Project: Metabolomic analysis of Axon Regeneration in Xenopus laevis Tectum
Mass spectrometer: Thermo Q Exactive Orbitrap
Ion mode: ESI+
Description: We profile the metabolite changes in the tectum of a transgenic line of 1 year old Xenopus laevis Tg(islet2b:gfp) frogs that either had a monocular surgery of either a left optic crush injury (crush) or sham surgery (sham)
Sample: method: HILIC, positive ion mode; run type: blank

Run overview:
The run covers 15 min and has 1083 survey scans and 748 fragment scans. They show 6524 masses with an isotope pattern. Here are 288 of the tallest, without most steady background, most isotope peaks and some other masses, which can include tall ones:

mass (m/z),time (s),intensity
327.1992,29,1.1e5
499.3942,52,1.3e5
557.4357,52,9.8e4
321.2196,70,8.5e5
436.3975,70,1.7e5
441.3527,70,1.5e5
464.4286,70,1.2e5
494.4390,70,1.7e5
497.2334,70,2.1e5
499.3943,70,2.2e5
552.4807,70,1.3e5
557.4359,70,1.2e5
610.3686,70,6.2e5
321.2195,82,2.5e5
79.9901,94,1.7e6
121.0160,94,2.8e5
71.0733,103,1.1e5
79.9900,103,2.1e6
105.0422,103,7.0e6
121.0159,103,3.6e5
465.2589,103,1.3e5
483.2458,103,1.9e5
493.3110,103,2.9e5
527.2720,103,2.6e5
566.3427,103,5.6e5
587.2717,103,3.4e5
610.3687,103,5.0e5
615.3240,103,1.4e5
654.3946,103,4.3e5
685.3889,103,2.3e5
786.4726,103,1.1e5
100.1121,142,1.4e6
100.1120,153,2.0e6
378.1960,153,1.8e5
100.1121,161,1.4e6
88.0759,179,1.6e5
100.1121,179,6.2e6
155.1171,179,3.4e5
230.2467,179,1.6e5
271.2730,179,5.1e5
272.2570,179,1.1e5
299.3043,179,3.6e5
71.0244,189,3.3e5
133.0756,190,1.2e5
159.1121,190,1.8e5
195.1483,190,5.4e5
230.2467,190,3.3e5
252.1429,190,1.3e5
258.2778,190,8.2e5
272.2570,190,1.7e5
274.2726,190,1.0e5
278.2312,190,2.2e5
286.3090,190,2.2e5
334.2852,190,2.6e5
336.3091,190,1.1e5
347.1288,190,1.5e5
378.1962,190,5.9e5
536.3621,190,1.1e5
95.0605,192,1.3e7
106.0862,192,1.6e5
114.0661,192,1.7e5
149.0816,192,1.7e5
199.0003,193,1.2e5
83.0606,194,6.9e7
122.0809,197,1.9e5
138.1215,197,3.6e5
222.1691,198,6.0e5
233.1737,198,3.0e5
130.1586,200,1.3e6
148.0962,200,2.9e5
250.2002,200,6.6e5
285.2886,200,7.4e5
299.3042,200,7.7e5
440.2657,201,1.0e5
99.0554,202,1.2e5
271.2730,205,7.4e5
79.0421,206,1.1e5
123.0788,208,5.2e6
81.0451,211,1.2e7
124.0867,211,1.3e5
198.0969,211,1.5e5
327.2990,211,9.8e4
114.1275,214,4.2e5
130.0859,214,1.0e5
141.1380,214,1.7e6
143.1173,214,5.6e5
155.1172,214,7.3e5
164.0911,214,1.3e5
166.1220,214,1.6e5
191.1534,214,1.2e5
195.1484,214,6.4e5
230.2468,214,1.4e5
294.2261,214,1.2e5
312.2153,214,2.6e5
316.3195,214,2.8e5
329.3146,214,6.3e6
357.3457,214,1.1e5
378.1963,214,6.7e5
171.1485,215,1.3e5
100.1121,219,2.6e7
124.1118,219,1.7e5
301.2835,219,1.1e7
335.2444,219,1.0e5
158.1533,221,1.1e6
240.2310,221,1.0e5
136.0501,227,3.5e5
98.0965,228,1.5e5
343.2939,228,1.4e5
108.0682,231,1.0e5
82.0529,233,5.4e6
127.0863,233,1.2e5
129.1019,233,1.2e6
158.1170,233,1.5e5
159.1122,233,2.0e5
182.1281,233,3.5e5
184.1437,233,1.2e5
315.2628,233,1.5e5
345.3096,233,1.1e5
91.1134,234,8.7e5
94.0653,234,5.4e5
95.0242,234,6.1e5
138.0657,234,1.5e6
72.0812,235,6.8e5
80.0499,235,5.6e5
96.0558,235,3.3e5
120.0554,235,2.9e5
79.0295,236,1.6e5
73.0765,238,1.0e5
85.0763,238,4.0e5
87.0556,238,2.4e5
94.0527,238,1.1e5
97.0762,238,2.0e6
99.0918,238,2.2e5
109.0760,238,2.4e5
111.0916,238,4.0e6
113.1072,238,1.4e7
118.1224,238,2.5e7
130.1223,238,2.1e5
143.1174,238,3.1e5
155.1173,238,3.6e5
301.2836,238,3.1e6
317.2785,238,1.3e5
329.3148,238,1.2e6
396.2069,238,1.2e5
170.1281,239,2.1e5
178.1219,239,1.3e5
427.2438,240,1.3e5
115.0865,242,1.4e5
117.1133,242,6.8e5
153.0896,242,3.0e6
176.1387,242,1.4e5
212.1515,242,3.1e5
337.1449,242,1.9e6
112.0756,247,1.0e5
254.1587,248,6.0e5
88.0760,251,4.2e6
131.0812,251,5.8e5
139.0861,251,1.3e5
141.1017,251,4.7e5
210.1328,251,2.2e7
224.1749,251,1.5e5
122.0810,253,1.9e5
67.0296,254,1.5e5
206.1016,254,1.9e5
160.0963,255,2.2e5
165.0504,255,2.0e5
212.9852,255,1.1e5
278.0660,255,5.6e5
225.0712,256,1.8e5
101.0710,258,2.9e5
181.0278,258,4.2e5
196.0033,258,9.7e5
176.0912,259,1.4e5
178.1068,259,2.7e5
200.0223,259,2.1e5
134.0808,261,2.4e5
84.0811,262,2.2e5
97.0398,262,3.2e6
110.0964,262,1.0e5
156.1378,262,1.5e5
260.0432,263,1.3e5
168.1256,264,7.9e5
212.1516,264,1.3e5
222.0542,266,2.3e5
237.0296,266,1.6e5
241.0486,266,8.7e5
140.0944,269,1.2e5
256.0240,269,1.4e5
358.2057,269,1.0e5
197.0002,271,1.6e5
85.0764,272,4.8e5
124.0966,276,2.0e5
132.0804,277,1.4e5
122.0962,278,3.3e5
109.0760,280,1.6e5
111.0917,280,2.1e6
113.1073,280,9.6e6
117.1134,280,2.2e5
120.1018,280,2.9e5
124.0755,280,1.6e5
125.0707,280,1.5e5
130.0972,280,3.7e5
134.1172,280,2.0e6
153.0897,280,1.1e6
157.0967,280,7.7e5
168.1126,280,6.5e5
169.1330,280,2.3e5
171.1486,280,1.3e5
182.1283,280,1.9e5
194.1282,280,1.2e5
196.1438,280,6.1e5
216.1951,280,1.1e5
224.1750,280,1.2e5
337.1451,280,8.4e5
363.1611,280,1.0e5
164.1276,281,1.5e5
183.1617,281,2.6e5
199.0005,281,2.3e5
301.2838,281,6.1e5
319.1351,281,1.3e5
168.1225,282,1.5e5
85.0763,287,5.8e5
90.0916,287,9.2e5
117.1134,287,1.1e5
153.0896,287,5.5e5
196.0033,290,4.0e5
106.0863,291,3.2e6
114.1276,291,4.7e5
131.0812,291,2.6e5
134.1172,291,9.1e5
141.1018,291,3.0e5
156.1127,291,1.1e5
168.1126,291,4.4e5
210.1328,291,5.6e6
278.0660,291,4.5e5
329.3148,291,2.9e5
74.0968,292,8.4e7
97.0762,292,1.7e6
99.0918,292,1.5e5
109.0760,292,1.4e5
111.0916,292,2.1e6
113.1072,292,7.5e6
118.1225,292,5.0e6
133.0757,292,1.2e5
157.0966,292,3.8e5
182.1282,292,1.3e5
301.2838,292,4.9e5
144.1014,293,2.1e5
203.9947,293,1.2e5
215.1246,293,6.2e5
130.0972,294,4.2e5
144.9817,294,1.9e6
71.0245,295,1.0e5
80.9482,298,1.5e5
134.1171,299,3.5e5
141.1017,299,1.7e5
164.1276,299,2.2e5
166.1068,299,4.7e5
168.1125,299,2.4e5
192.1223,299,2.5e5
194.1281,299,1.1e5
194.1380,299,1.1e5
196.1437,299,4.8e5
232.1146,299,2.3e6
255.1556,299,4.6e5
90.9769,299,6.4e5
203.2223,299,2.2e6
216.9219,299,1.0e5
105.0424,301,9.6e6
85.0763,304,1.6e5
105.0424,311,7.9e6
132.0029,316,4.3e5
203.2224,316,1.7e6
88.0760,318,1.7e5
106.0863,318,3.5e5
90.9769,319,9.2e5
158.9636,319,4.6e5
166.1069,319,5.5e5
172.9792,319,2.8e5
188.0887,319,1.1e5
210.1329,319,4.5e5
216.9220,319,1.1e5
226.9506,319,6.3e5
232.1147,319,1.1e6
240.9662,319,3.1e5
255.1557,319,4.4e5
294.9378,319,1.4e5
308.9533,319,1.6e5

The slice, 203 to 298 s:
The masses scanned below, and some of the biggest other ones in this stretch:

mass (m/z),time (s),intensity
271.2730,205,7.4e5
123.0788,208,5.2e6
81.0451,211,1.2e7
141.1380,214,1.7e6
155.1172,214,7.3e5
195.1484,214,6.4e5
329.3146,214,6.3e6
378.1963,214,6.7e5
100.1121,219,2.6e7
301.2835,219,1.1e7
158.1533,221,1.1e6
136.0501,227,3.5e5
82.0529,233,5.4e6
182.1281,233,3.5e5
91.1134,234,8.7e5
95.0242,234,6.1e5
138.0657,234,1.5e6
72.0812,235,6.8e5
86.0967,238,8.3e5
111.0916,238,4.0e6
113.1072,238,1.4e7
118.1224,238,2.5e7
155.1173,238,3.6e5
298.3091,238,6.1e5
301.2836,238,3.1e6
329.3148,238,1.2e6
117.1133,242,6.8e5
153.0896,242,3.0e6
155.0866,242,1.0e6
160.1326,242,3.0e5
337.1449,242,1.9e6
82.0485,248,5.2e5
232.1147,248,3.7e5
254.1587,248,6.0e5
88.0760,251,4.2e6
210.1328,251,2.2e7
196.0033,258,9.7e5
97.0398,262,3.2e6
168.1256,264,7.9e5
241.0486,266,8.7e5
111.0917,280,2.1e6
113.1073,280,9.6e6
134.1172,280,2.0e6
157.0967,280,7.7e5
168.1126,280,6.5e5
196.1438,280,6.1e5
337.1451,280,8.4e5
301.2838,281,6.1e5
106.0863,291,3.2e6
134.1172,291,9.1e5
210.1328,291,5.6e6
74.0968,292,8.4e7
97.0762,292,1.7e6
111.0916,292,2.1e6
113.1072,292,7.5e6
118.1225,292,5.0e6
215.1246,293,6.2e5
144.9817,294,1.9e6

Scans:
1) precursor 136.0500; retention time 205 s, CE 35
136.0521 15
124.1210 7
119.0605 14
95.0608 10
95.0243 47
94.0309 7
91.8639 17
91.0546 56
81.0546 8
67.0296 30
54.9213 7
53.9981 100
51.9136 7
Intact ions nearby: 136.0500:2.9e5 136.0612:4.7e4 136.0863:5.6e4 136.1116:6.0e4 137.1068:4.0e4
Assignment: Tentative composition C6H6N3O+. This spectrum alone may not be enough to confirm it.
Peaks:
53.9981 C2NO+ (C4H6N2 lost)
67.0296 C3H3N2+ (C3H3NO lost)
95.0243 C4H3N2O+ (C2H3N lost)

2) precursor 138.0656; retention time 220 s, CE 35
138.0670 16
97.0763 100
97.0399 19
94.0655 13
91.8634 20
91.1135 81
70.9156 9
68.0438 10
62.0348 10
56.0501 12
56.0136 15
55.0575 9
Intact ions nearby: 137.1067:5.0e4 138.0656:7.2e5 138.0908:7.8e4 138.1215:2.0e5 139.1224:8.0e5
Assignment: Formula: undetermined. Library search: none.

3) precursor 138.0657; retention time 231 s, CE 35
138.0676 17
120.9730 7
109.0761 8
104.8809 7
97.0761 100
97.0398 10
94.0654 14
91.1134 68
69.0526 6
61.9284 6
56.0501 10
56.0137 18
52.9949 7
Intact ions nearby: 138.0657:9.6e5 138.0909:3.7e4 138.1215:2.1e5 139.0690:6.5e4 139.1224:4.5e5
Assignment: Tentative composition C6H8N3O+. This spectrum alone may not be enough to confirm it.

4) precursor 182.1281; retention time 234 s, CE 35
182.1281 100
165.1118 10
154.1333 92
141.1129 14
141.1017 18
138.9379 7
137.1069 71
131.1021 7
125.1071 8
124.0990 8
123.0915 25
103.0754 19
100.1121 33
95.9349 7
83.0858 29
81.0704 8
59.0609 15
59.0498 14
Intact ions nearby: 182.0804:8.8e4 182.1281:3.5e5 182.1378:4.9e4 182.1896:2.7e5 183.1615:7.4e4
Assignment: Tentative composition C9H16N3O+. The spectrum may be mixed.
Peaks:
59.0498 C3H7O+ (C6H9N3 lost)
59.0609 C2H7N2+ (C7H9NO lost)
81.0704 C6H9+ (C3H7N3O lost)
83.0858 C6H11+ (C3H5N3O lost)
100.1121 C6H14N+ (C3H2N2O lost)
123.0915 C7H11N2+ (C2H5NO lost)
125.1071 C7H13N2+ (C2H3NO lost)
137.1069 C8H13N2+ (CH3NO lost)
141.1017 C7H13N2O+ (C2H3N lost)
154.1333 C8H16N3+ (CO lost)
182.1281 C9H16N3O+ precursor

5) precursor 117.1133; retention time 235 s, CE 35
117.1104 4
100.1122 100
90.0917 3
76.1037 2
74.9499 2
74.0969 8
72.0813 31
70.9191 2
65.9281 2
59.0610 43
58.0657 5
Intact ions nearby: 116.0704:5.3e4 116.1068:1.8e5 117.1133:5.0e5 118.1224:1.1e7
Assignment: Composition C4H13N4+; not identified further. Much of the strong signal is not assigned to this ion.

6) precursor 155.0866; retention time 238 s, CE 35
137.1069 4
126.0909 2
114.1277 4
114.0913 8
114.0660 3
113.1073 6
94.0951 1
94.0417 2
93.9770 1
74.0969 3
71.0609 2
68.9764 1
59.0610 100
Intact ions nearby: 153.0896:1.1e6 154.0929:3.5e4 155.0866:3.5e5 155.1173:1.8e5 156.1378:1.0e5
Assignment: Formula: undetermined. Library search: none.

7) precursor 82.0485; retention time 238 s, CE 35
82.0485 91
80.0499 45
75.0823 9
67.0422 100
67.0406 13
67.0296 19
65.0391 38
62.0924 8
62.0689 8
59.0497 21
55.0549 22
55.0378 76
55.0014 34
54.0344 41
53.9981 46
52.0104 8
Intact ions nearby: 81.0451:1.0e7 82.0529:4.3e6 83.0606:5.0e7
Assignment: Precursor loses HCN to 55.0378. Formula: undetermined. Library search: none. The spectrum may be mixed.

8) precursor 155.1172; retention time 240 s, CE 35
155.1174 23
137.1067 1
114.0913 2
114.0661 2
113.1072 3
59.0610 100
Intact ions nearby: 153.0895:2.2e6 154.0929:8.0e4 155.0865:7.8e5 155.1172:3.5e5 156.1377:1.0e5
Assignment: Composition C8H15N2O+; not identified further.
Peaks:
59.0610 C2H7N2+ (C6H8O lost)
155.1174 C8H15N2O+ precursor

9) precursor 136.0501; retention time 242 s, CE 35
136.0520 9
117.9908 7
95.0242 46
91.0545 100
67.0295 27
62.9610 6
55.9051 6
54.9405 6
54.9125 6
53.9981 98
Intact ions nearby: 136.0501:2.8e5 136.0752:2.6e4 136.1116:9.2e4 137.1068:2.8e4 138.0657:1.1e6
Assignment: Composition C6H6N3O+; not identified further.
Peaks:
53.9981 C2NO+ (C4H6N2 lost)
67.0295 C3H3N2+ (C3H3NO lost)
95.0242 C4H3N2O+ (C2H3N lost)
136.0520 C6H6N3O+ precursor

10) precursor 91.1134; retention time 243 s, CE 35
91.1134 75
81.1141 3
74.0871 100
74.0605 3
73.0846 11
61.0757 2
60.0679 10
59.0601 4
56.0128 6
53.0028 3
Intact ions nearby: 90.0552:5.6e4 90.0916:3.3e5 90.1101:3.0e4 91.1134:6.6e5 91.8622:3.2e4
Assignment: Precursor loses NH3 to 74.0871. Formula: undetermined. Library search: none.

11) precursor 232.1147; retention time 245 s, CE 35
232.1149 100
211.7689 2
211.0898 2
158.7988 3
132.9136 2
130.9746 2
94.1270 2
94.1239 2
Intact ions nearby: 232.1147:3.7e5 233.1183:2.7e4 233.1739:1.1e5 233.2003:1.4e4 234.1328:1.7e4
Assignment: Composition C8H19NNaO5+; not identified further. This ion alone may not settle the call.

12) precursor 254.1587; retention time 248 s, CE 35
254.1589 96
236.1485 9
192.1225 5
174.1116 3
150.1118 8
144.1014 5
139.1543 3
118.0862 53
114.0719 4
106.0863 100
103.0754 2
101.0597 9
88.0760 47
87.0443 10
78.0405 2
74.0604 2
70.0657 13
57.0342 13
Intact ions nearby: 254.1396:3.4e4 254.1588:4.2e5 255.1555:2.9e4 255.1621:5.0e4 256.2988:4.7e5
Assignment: Ion C10H24NO6+, likely [M+H]+ of C10H23NO6; structure open.
Peaks:
57.0342 C3H5O+
70.0657 C4H8N+
87.0443 C4H7O2+
88.0760 C4H10NO+ (C6H14O5 lost)
101.0597 C5H9O2+
106.0863 C4H12NO2+ (C6H12O4 lost)
118.0862 C5H12NO2+ (C5H12O4 lost)
144.1014 C7H14NO2+
150.1118 C6H16NO3+ (C4H8O3 lost)
192.1225 C8H18NO4+ (C2H6O2 lost)
236.1485 C10H22NO5+ (H2O lost)
254.1589 C10H24NO6+ precursor

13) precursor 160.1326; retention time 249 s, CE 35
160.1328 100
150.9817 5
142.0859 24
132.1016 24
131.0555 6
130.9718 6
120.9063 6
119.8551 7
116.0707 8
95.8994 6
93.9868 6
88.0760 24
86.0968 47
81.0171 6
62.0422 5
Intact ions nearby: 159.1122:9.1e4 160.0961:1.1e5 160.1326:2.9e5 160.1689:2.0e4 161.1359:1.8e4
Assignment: Tentative composition C8H18NO2+.
Peaks:
86.0968 C5H12N+ (C3H6O2 lost)
88.0760 C4H10NO+ (C4H8O lost)
116.0707 C5H10NO2+ (C3H8 lost)
132.1016 C6H14NO2+ (C2H4 lost)
160.1328 C8H18NO2+ precursor

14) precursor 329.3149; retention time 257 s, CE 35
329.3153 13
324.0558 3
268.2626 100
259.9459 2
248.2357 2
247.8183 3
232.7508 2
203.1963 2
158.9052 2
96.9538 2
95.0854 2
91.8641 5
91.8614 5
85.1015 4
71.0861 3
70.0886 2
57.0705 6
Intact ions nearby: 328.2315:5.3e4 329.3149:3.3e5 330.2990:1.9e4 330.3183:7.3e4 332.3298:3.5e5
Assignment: Candidate ion formulas, none certain: C19H41N2O2+, score 0.60. If right, neutral C19H40N2O2, [M+H]+. Under C19H41N2O2+: fragments: 268.2626 C17H34NO+, 85.1015 C6H13+, 57.0705 C4H9+. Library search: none.

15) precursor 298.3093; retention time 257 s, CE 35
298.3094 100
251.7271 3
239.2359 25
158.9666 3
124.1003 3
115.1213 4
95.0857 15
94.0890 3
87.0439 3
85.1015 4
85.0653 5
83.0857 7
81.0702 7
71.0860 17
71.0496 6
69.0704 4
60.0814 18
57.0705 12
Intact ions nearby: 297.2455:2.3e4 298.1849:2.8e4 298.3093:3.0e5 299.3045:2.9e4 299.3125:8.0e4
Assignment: Ion C19H40NO+, likely [M]+ of C19H40NO; structure open.
Structure candidates for C19H40NO [M]+, most likely first:
CCCCCCCCCCCCC(=O)CCC[N+](C)(C)C (in silico) (0.15)
trimethyl(5-oxohexadecyl)azanium, CCCCCCCCCCCC(=O)CCCC[N+](C)(C)C (0.05)
not listed (0.80)
Peaks:
57.0705 C4H9+
60.0814 C3H10N+
69.0704 C5H9+
71.0496 C4H7O+
71.0860 C5H11+
81.0702 C6H9+
83.0857 C6H11+
85.0653 C5H9O+
85.1015 C6H13+
95.0857 C7H11+
239.2359 C16H31O+ (C3H9N lost)
298.3094 C19H40NO+ precursor

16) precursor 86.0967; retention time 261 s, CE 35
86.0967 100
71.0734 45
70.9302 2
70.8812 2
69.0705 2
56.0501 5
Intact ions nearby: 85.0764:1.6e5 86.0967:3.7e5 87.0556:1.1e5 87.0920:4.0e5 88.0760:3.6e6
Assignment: Tentative composition C5H12N+.
Structure candidates, most likely first:
n,n,n-trimethylethenaminium, C=C[N+](C)(C)C as [M]+ (0.17)
diethyl(methanidylidene)azanium, [CH-]=[N+](CC)CC as [M+H]+ (0.07)
N-ethenyl-N-methylethanamine, C=CN(C)CC as [M+H]+ (0.03)
not listed (0.73)
Peaks:
56.0501 C3H6N+ (C2H6 lost)
69.0705 C5H9+ (NH3 lost)
86.0967 C5H12N+ precursor

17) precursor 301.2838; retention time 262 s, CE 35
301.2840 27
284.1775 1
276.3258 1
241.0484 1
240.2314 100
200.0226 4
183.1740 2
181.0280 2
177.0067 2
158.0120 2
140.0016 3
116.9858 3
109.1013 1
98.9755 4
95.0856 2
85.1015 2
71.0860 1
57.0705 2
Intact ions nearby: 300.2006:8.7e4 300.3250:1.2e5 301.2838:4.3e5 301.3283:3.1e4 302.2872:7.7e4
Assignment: Likely lauramidopropyl dimethylamine oxide, CCCCCCCCCCCC(=O)NCCC[N+](C)(C)[O-] or a close isomer (C17H36N2O2, [M+H]+). Class: Fatty Acyls.
Peaks:
240.2314 C15H30NO+ (C2H7NO lost)
301.2840 C17H37N2O2+ precursor

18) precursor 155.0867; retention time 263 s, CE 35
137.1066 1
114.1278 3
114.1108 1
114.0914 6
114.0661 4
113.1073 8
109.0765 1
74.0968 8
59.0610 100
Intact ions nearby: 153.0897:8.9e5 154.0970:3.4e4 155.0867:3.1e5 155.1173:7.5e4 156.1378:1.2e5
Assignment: Formula: undetermined. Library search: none.

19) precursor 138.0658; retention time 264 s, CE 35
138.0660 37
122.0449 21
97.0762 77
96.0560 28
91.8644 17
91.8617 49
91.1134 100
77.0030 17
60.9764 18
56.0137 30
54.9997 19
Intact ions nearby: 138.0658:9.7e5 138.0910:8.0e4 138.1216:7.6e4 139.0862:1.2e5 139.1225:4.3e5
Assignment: Precursor loses C2H2O to 96.0560. Formula: undetermined. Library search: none.

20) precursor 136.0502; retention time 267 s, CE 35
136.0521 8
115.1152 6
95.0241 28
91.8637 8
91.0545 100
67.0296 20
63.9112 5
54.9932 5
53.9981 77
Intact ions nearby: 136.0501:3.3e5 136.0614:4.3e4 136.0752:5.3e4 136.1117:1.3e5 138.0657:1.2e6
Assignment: Ion C6H6N3O+, likely [M+H]+ of C6H5N3O; structure open.
Peaks:
53.9981 C2NO+ (C4H6N2 lost)
67.0296 C3H3N2+ (C3H3NO lost)
95.0241 C4H3N2O+ (C2H3N lost)

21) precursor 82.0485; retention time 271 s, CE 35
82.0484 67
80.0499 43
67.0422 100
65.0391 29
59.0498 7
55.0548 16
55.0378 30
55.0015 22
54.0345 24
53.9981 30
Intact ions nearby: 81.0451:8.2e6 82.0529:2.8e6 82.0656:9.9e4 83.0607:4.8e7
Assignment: Formula: undetermined. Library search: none. The spectrum may be mixed.

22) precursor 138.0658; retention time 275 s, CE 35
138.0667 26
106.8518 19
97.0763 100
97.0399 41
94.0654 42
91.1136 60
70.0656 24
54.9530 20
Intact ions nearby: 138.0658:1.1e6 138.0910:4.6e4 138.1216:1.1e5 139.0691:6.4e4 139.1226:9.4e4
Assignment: Formula: undetermined. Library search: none.

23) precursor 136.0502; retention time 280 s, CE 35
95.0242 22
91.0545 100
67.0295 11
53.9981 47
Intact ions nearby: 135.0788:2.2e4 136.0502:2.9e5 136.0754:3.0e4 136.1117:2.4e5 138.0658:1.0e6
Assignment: Ion C6H6N3O+, likely [M+H]+ of C6H5N3O; structure open. The spectrum may be mixed.

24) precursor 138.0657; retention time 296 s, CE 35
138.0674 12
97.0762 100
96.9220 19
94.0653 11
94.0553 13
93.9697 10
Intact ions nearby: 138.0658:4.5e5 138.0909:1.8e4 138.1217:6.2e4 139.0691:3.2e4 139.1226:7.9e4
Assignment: Formula: undetermined. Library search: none.

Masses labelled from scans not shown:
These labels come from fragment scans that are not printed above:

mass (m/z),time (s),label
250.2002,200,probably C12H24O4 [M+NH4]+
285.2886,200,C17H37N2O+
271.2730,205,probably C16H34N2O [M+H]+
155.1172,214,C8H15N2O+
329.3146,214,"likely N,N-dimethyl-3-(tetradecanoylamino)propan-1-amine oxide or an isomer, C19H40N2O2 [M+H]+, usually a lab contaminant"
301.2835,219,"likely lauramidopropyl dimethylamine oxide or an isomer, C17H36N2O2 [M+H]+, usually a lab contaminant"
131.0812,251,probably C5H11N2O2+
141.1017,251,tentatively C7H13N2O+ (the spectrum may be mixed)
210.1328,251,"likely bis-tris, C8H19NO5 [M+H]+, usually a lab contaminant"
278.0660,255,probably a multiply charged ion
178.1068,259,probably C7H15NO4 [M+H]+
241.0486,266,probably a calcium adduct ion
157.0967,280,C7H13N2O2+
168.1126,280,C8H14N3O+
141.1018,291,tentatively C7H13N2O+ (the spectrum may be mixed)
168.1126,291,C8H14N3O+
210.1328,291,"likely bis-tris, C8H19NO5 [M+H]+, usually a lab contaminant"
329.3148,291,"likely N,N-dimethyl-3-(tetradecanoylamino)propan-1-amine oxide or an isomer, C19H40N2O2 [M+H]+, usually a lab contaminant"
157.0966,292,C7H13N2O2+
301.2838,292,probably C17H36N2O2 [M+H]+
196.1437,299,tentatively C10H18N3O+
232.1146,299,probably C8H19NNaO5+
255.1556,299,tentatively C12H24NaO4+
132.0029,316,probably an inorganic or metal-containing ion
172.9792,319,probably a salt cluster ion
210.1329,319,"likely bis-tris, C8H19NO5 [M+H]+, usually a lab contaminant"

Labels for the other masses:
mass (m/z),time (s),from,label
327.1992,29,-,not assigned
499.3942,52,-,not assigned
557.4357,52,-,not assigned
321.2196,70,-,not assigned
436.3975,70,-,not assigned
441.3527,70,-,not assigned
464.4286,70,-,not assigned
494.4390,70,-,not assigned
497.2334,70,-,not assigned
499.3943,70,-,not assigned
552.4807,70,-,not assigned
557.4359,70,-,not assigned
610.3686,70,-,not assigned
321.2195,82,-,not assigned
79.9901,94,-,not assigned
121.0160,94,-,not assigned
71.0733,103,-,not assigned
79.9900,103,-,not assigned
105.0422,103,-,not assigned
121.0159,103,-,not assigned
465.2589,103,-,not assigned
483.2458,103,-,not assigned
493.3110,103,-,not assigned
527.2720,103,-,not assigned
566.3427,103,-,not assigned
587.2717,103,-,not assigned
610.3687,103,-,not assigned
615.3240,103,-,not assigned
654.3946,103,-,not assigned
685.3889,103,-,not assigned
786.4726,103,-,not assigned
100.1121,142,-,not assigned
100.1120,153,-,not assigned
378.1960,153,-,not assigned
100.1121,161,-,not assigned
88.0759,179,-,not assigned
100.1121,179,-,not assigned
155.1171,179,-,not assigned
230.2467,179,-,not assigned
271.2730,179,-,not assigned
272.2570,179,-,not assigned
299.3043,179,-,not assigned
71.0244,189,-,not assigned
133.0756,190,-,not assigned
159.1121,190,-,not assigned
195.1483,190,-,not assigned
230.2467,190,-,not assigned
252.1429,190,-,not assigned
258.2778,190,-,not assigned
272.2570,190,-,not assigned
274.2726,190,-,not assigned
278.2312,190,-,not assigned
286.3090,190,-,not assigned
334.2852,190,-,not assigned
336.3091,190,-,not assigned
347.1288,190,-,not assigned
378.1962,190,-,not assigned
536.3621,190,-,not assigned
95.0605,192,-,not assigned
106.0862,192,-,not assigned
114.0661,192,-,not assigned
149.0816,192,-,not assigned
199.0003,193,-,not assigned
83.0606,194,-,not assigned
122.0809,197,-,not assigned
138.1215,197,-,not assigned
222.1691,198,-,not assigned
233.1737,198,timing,probably [M+H]+ of the molecule that gives 250.2002 (C12H24O4)
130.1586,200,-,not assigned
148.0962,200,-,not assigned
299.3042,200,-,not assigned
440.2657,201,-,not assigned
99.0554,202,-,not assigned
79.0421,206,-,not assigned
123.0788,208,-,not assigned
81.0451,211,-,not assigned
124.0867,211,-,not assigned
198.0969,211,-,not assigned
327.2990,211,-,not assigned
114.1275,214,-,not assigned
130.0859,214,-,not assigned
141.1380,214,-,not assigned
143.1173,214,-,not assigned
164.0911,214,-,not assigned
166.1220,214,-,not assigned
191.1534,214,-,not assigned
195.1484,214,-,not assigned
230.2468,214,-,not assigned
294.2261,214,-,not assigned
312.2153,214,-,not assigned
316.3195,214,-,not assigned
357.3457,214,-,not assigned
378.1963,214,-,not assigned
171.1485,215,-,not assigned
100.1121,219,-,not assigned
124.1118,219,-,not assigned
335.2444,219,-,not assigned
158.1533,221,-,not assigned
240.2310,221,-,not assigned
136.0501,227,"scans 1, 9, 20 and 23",probably C6H5N3O [M+H]+
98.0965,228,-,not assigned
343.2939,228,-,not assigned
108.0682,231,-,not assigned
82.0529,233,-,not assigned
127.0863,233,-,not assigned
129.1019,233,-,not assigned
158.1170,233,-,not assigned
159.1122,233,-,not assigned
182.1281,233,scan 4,tentatively C9H16N3O+ (the spectrum may be mixed)
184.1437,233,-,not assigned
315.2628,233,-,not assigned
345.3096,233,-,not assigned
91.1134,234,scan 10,not assigned
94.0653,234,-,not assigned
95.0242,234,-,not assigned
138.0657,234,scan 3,tentatively C6H8N3O+
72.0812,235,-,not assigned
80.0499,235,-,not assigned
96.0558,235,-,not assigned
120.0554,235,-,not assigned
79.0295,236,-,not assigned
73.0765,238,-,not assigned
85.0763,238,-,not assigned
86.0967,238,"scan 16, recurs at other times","tentatively C5H12N+ (perhaps background, or a peak's tail)"
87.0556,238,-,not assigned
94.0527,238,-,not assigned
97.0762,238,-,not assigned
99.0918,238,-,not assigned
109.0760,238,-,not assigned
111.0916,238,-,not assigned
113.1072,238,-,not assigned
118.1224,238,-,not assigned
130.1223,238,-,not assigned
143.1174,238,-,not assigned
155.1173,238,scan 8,C8H15N2O+
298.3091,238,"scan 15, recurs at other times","probably C19H40NO [M]+ (perhaps background, or a peak's tail)"
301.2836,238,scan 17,"likely lauramidopropyl dimethylamine oxide or an isomer, C17H36N2O2 [M+H]+, usually a lab contaminant"
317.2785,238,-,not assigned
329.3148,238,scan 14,not assigned
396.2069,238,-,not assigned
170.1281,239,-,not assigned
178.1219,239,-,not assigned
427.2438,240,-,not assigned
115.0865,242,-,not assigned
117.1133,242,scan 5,probably C4H13N4+ (the spectrum may be mixed)
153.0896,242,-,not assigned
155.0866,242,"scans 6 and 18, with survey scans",probably an isotope peak of 153.0896
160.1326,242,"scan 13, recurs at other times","tentatively C8H18NO2+ (perhaps background, or a peak's tail)"
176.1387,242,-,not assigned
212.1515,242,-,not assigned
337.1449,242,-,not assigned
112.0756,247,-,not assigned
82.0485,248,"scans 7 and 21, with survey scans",probably an isotope peak of 80.0499
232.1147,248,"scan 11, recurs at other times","probably C8H19NNaO5+ (perhaps background, or a peak's tail)"
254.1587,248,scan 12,probably C10H23NO6 [M+H]+
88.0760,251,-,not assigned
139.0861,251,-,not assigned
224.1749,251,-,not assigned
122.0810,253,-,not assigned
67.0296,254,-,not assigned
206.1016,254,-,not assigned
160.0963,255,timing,probably [M+H-H2O]+ of the molecule that gives 178.1068 (C7H15NO4)
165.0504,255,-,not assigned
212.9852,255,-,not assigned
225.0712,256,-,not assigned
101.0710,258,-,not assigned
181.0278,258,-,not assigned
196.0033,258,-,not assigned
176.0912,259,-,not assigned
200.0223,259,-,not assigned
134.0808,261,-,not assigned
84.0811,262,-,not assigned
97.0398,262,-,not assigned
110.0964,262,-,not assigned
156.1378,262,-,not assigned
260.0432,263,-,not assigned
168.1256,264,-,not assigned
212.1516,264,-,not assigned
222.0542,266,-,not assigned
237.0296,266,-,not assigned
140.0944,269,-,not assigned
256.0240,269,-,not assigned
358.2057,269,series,"likely a PEG-type polymer or detergent, one of a series with steps of C2H4O"
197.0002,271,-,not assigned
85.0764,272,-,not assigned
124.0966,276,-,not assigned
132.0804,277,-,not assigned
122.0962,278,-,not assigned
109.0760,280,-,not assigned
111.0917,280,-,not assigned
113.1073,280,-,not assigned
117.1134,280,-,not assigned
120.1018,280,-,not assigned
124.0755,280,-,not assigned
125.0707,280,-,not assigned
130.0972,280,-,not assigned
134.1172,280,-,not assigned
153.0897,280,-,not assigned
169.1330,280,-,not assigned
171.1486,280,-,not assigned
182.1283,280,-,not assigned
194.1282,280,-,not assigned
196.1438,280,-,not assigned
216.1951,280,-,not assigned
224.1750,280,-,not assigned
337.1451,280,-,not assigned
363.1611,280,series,"likely a PEG-type polymer or detergent, one of a series with steps of C2H4O"
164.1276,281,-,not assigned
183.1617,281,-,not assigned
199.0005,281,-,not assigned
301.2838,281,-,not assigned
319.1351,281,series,"likely a PEG-type polymer or detergent, one of a series with steps of C2H4O"
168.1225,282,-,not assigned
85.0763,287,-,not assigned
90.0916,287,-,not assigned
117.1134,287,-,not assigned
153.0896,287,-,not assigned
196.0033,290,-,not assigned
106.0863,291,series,"likely a PEG-type polymer or detergent, one of a series with steps of C2H4O"
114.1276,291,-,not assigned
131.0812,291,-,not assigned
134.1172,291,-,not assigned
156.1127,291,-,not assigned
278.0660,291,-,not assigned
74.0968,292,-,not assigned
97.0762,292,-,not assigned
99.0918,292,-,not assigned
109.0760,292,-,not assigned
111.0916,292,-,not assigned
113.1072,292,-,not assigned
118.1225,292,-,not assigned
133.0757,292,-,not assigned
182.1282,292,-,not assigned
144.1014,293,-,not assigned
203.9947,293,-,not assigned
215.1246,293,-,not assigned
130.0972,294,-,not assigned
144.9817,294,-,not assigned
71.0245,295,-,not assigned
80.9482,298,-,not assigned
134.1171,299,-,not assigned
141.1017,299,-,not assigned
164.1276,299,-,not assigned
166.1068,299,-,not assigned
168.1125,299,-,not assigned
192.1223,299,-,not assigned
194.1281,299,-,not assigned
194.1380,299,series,"likely a PEG-type polymer or detergent, one of a series with steps of C2H4O"
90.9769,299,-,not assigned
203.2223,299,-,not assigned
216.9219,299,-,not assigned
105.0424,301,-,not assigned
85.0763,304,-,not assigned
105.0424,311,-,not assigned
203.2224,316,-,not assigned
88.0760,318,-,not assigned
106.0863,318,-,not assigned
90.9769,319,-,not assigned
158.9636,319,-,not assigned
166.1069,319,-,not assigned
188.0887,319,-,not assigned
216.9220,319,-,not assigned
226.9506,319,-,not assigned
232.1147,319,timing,"probably [M+Na]+ of the molecule that gives 210.1329 (likely bis-tris), usually a lab contaminant"
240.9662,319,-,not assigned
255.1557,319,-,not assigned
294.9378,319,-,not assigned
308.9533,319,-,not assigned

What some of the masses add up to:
- At 200 s, 2 masses probably come from one molecule, C12H24O4: 250.2002 [M+NH4]+ and 233.1737 [M+H]+.
- At 259 s, 2 masses probably come from one molecule, C7H15NO4: 178.1068 [M+H]+ and 160.0963 [M+H-H2O]+.
- At 319 s, 2 masses probably come from one molecule, likely bis-tris (C8H19NO5), usually a lab contaminant: 210.1329 [M+H]+ and 232.1147 [M+Na]+.